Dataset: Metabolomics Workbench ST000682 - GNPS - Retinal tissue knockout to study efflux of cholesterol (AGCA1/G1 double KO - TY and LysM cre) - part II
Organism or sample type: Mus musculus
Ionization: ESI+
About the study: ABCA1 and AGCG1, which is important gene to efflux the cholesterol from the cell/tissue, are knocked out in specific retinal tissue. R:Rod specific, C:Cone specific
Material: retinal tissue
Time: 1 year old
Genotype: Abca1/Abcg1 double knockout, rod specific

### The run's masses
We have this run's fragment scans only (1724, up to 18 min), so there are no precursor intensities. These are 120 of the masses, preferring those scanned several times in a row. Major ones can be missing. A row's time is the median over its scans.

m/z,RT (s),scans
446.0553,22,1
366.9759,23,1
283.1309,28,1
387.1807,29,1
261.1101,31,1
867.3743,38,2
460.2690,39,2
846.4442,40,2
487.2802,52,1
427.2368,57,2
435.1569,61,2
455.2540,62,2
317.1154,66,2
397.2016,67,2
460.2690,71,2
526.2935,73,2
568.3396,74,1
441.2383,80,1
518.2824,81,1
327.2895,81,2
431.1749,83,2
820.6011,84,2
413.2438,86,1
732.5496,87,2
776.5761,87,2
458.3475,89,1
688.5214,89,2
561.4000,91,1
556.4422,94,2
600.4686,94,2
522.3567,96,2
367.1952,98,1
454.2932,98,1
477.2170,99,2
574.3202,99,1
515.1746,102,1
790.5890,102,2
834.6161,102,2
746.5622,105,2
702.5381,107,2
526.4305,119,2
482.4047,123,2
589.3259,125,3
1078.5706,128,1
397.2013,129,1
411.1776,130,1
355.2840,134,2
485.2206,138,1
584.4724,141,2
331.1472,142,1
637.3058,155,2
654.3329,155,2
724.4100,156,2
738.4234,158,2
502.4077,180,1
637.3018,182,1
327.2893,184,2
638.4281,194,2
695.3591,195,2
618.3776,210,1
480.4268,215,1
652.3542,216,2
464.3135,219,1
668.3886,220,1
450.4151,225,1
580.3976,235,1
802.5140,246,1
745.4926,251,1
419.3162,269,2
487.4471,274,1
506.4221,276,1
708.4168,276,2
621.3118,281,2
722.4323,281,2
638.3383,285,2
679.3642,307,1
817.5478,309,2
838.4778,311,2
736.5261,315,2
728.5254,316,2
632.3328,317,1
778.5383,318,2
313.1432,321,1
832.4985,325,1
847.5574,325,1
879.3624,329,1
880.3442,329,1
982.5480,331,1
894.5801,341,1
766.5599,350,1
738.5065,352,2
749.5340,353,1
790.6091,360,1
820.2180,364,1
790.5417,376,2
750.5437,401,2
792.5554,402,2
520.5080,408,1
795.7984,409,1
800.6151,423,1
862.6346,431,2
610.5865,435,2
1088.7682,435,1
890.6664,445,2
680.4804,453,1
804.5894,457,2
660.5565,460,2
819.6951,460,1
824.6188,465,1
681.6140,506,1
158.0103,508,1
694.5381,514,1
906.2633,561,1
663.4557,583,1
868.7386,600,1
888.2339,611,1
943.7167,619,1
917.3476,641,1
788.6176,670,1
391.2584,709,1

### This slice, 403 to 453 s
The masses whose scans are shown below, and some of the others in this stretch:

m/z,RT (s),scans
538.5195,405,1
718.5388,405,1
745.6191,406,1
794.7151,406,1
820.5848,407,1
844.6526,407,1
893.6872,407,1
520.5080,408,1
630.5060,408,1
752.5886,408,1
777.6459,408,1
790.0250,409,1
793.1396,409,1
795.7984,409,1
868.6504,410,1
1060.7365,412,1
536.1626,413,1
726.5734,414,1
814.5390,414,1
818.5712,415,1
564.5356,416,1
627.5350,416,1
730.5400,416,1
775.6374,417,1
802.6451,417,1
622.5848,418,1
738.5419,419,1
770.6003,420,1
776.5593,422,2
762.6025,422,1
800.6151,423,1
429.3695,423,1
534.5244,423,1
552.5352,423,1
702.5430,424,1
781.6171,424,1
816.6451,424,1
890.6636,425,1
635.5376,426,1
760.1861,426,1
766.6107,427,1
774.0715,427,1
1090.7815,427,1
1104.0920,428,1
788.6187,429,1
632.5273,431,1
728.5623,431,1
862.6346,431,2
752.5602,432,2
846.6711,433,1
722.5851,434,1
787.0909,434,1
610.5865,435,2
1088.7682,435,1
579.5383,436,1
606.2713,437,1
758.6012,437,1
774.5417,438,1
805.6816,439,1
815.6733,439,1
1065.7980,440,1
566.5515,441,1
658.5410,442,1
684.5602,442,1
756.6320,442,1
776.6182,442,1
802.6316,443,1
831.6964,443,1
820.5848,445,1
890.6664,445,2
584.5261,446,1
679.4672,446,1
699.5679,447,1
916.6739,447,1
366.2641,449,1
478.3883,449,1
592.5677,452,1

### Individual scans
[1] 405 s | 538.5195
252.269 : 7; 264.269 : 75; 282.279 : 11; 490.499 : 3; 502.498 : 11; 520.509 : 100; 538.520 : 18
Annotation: The fragments point to ceramide: Cer 18:1;O2/16:0, C34H67NO3, [M+H]+.
Assigned peaks:
252.269 = C17H34N+
264.269 = C18H34N+
282.279 = C18H36NO+
502.498 = C34H64NO+ (2 H2O lost)
520.509 = C34H66NO2+ (H2O lost)
538.520 = precursor

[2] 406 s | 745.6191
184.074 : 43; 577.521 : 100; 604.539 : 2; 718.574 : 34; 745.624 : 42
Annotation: Composition C42H86N2O6P+; not identified further.

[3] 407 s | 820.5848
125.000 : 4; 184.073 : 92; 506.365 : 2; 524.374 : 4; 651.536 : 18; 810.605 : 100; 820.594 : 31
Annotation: Tentative composition C47H83NO8P+. Confidence 0.89.
Assigned peaks:
125.000 = C2H6O4P+
184.073 = C5H15NO4P+
820.594 = precursor

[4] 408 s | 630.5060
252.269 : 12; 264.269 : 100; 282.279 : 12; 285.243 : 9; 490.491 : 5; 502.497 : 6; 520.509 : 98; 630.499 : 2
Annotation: Likely siloxane background ion. A better scan would help confirm this. Confidence 0.93.

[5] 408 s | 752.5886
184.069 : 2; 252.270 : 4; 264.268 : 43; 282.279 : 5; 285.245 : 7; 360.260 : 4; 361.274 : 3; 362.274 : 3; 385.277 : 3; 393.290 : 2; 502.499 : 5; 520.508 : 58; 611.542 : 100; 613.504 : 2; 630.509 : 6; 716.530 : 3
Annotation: Tentative composition C40H82NO11+. The call may need more than this one scan.

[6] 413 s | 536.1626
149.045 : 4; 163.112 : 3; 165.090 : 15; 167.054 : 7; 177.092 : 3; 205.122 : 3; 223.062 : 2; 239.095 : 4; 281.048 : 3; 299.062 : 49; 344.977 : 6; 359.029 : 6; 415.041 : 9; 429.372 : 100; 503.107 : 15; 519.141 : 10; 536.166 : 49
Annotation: Likely siloxane background ion. A better scan would help confirm this. Confidence 0.85.

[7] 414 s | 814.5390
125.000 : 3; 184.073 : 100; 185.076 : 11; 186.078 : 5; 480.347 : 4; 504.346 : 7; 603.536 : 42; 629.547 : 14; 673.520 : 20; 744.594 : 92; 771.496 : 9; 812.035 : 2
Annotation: Tentative composition C45H78NNaO8P+. Confidence 0.78. Class: Glycerophospholipids. A better scan would help confirm this.
Assigned peaks:
771.496 = C43H73NaO8P+ (C2H5N lost)

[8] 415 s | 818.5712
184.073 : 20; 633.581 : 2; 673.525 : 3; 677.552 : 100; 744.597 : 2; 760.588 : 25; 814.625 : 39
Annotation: Tentative composition C47H81NO8P+. Confidence 0.82. Class: Glycerophospholipids.
Assigned peaks:
184.073 = C5H15NO4P+
677.552 = C45H73O4+ (C2H8NO4P lost)

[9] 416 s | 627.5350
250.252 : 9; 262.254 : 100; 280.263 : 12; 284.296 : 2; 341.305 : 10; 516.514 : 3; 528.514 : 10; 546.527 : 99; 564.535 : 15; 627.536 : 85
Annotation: Tentative composition C41H71O4+. The call may need more than this one scan. Much of the strong signal is not assigned to this ion.

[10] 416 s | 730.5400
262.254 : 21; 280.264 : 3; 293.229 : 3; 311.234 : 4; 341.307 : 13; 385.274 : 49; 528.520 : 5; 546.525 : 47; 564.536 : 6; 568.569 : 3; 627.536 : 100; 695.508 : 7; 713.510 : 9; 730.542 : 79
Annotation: Composition C47H72NO5+; not identified further. A better scan would help confirm this.

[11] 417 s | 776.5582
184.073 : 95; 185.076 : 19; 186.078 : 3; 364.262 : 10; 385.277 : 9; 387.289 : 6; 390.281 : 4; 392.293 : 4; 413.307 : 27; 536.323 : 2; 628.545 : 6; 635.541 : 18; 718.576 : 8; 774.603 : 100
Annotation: Tentative composition C45H79NO7P+. Confidence 0.80. Class: Glycerophospholipids. A better scan would help confirm this.
Assigned peaks:
184.073 = C5H15NO4P+
387.289 = C25H39O3+
413.307 = C27H41O3+
635.541 = C43H71O3+ (C2H8NO4P lost)

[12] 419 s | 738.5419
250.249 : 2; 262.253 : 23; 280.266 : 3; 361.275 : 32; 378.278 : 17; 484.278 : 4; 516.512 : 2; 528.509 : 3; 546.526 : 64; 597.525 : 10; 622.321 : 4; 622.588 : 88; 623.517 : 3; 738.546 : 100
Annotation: Composition C42H77NO7P+; not identified further. Confidence 0.99.
Assigned peaks:
262.253 = C18H32N+
361.275 = C23H37O3+
546.526 = C36H68NO2+ (C6H9O5P lost)
597.525 = C40H69O3+ (C2H8NO4P lost)
738.546 = precursor

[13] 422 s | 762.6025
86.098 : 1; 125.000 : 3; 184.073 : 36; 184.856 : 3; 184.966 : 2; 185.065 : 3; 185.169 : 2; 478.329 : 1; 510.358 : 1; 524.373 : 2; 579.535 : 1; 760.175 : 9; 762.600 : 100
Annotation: Fragments are those of a phosphatidylcholine. Mass fits PC 34:0, C42H84NO8P, as [M+H]+.
Assigned peaks:
125.000 = C2H6O4P+
184.073 = C5H15NO4P+
524.373 = C26H55NO7P+
762.600 = precursor

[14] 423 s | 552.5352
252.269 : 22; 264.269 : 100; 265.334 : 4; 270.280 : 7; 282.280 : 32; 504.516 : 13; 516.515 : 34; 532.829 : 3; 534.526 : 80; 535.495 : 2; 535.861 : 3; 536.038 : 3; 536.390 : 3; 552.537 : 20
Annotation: Lipid: Cer 18:1;O2/17:0 (C35H69NO3, [M+H]+). Double-bond positions are not determined.
Assigned peaks:
252.269 = C17H34N+
264.269 = C18H34N+
270.280 = C17H36NO+
282.280 = C18H36NO+
504.516 = C34H66NO+ (CH4O2 lost)
516.515 = C35H66NO+ (2 H2O lost)
534.526 = C35H68NO2+ (H2O lost)
552.537 = precursor

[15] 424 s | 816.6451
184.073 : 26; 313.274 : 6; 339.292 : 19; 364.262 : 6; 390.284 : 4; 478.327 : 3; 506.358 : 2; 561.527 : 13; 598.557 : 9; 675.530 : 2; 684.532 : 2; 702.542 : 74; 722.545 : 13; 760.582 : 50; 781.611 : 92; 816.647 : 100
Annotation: Probably PC 38:1, C46H90NO8P, as [M+H]+. A better scan would help confirm this. Confidence 0.83.
Assigned peaks:
184.073 = C5H15NO4P+
313.274 = C19H37O3+
561.527 = C37H69O3+
702.542 = C39H77NO7P+ (C7H14O lost)
760.582 = C42H83NO8P+ (C4H8 lost)
781.611 = C46H86O7P+ (H2O + NH3 lost)
816.647 = precursor

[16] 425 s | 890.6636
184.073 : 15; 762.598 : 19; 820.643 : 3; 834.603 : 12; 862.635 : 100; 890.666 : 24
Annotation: Tentative composition C52H93NO8P+. A better scan would help confirm this. Confidence 0.69.
Assigned peaks:
184.073 = C5H15NO4P+
834.603 = C48H85NO8P+ (C4H8 lost)
862.635 = C50H89NO8P+ (C2H4 lost)
890.666 = precursor

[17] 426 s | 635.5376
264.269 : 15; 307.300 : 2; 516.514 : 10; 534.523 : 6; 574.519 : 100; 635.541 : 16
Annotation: A weak lead: Cer 38:5;O4, C38H67NO5, [M+NH4]+. Confidence 0.54.
Assigned peaks:
264.269 = C18H34N+
516.514 = C35H66NO+ (C3H5NO4 lost)
534.523 = C35H68NO2+ (C3H3NO3 lost)
574.519 = C37H68NO3+ (CH3NO2 lost)
635.541 = precursor

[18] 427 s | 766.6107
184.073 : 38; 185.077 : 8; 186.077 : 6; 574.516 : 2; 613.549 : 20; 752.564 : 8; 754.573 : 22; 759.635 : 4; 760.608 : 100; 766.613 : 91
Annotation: Tentative composition C43H86NNaO6P+. This ion alone may not settle the call.

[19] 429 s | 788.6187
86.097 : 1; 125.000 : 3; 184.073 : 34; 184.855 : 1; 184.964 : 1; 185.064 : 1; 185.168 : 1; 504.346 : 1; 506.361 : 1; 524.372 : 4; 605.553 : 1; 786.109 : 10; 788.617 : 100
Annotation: Fragments are those of a phosphatidylcholine. Mass fits PC 36:1, C44H86NO8P, as [M+H]+.
Assigned peaks:
125.000 = C2H6O4P+
184.073 = C5H15NO4P+
504.346 = C26H51NO6P+
524.372 = C26H55NO7P+
605.553 = C39H73O4+ (C5H14NO4P lost)
788.617 = precursor

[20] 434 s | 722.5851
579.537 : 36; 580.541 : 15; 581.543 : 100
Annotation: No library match. Formula candidates: C43H81NO5P+, score 0.28.

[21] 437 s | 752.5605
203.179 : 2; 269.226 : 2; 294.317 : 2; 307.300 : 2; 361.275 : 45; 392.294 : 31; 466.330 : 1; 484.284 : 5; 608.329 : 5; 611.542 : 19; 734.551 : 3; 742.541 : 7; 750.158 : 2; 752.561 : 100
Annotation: Composition C43H79NO7P+; not identified further. Confidence 0.99. Class: Glycerophospholipids.
Assigned peaks:
203.179 = C15H23+
269.226 = C20H29+
307.300 = C21H39O+
361.275 = C23H37O3+
484.284 = C25H43NO6P+
611.542 = C41H71O3+ (C2H8NO4P lost)
734.551 = C43H77NO6P+ (H2O lost)
752.561 = precursor

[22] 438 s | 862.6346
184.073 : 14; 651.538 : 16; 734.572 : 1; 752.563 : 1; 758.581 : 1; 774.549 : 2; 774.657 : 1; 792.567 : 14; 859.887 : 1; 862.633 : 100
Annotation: Lipid: PC 42:6 (C50H88NO8P, [M+H]+).
Assigned peaks:
184.073 = C5H15NO4P+
651.538 = C43H71O4+
792.567 = C49H79NO5P+
862.633 = precursor

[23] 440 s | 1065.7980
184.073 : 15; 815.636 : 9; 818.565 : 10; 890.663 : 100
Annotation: Tentative composition C64H110N2O8P+.
Assigned peaks:
184.073 = C5H15NO4P+
818.565 = C47H81NO8P+
890.663 = C52H93NO8P+ (C12H17N lost)

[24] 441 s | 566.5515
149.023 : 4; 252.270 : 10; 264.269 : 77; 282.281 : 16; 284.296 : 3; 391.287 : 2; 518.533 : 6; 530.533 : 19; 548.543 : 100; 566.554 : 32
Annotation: Fragments are those of a ceramide. Mass fits Cer 18:1;O2/18:0, C36H71NO3, as [M+H]+. Double-bond positions are not determined.
Assigned peaks:
252.270 = C17H34N+
264.269 = C18H34N+
282.281 = C18H36NO+
518.533 = C35H68NO+ (CH4O2 lost)
530.533 = C36H68NO+ (2 H2O lost)
548.543 = C36H70NO2+ (H2O lost)
566.554 = precursor

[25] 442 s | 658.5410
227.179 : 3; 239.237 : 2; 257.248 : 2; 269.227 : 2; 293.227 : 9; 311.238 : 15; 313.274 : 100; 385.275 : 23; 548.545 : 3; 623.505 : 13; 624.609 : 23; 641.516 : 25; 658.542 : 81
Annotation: diacylglycerol; DG 16:0_22:6; C41H68O5; [M+NH4]+. Double-bond positions are not determined.
Assigned peaks:
293.227 = C22H29+
311.238 = C22H31O+
313.274 = C19H37O3+
385.275 = C25H37O3+
623.505 = C41H67O4+ (H2O + NH3 lost)
641.516 = C41H69O5+ (NH3 lost)
658.542 = precursor

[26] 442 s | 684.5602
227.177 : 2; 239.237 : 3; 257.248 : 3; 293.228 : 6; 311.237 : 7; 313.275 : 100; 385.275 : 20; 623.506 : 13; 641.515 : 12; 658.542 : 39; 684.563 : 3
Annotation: Tentative composition C43H74NO5+. Confidence 0.58.
Assigned peaks:
293.228 = C22H29+
311.237 = C22H31O+
313.275 = C19H37O3+
385.275 = C25H37O3+
623.506 = C41H67O4+ (C2H7NO lost)
641.515 = C41H69O5+ (C2H5N lost)
658.542 = C41H72NO5+ (C2H2 lost)
684.563 = precursor

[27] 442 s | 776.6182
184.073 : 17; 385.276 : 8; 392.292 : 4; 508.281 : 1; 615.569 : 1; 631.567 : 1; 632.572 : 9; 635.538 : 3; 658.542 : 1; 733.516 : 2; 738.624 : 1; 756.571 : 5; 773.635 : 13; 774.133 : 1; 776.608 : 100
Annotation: Lipid: PC 35:0 (C43H86NO8P, [M+H]+).
Assigned peaks:
184.073 = C5H15NO4P+
385.276 = C25H37O3+
392.292 = C20H43NO4P+
632.572 = C37H79NO4P+ (C6H8O4 lost)
635.538 = C36H76O6P+ (C7H11NO2 lost)
658.542 = C41H72NO5+
776.608 = precursor

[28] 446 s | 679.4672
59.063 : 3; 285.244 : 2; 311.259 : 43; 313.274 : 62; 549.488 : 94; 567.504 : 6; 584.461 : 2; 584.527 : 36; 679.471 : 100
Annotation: Appears at about the same time as scan 25, and the two masses fit one molecule, C41H68O5, as [M+NH4]+ there and [M+K]+ here. That would make the ion C41H68KO5+.
Assigned peaks:
311.259 = C19H35O3+
313.274 = C19H37O3+
549.488 = C35H65O4+ (C6H3KO lost)
679.471 = precursor

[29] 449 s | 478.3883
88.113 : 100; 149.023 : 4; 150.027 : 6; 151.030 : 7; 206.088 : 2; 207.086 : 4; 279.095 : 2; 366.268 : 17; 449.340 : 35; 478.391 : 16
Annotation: Tentative composition C29H52NO4+. A better scan would help confirm this. Confidence 0.80.
Assigned peaks:
88.113 = C5H14N+
149.023 = C8H5O3+
478.391 = precursor

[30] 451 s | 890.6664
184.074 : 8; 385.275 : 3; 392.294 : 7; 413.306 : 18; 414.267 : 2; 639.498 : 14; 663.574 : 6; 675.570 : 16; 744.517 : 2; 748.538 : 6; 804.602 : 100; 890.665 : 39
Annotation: Tentative composition C52H93NO8P+. Confidence 0.51.
Assigned peaks:
184.074 = C5H15NO4P+
413.306 = C27H41O3+
804.602 = C51H83NO4P+
890.665 = precursor

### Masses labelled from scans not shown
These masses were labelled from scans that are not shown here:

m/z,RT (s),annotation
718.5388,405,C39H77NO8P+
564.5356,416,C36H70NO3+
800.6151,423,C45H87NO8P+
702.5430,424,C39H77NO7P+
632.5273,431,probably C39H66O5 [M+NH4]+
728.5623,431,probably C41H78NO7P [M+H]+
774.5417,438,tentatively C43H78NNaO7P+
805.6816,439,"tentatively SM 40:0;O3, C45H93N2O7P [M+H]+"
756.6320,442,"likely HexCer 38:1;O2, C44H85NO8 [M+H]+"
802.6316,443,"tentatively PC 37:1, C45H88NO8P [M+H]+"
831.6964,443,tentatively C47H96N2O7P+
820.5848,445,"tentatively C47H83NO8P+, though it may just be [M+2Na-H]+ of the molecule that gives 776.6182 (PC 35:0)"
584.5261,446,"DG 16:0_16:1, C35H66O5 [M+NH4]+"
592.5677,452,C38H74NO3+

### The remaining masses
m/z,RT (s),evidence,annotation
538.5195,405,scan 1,"Cer 18:1;O2/16:0, C34H67NO3 [M+H]+"
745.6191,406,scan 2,probably C42H86N2O6P+
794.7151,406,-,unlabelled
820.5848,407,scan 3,tentatively C47H83NO8P+
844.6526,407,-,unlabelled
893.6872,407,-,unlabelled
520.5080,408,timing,probably [M+H-H2O]+ of the molecule that gives 538.5195 (Cer 18:1;O2/16:0)
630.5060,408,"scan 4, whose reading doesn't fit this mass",unlabelled
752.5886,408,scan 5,tentatively C40H82NO11+
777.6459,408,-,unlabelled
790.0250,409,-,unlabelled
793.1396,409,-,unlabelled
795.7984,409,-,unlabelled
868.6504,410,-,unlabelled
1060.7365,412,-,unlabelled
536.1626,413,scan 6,probably a siloxane background ion
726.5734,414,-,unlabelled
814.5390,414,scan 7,tentatively C45H78NNaO8P+
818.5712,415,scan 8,tentatively C47H81NO8P+
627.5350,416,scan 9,tentatively C41H71O4+ (the spectrum may be mixed)
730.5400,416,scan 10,probably C47H72NO5+
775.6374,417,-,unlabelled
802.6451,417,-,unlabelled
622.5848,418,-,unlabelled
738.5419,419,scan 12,C42H77NO7P+
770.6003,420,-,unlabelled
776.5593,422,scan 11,tentatively C45H79NO7P+
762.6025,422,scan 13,"PC 34:0, C42H84NO8P [M+H]+"
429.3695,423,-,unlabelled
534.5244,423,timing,probably [M+H-H2O]+ of the molecule that gives 552.5352 (Cer 18:1;O2/17:0)
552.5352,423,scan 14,"Cer 18:1;O2/17:0, C35H69NO3 [M+H]+"
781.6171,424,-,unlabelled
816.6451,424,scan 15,"likely PC 38:1, C46H90NO8P [M+H]+"
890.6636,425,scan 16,tentatively C52H93NO8P+
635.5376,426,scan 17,"tentatively Cer 38:5;O4, C38H67NO5 [M+NH4]+"
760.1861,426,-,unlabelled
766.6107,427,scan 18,tentatively C43H86NNaO6P+
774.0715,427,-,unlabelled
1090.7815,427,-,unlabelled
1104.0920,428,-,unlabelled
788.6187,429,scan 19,"PC 36:1, C44H86NO8P [M+H]+"
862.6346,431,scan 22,"PC 42:6, C50H88NO8P [M+H]+"
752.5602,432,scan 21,C43H79NO7P+
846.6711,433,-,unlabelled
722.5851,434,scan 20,unlabelled
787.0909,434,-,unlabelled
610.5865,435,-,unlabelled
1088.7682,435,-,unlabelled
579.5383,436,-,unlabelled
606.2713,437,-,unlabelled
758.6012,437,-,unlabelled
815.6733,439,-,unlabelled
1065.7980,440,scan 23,tentatively C64H110N2O8P+
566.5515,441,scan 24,"Cer 18:1;O2/18:0, C36H71NO3 [M+H]+"
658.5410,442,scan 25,"DG 16:0_22:6, C41H68O5 [M+NH4]+"
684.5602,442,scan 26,tentatively C43H74NO5+
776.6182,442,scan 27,"PC 35:0, C43H86NO8P [M+H]+"
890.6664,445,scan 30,tentatively C52H93NO8P+
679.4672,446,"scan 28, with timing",probably [M+K]+ of the molecule that gives 658.5410 (DG 16:0_22:6)
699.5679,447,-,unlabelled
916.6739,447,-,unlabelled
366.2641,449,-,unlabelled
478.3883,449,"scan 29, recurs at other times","tentatively C29H52NO4+ (perhaps background, or a peak's tail)"

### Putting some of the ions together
- At 405 s, 2 masses probably come from one molecule, Cer 18:1;O2/16:0 (C34H67NO3): 538.5195 [M+H]+ and 520.5080 [M+H-H2O]+.
- At 423 s, 2 masses probably come from one molecule, Cer 18:1;O2/17:0 (C35H69NO3): 552.5352 [M+H]+ and 534.5244 [M+H-H2O]+.
- At 442 s, 2 masses probably come from one molecule, DG 16:0_22:6 (C41H68O5): 658.5410 [M+NH4]+ and 679.4672 [M+K]+.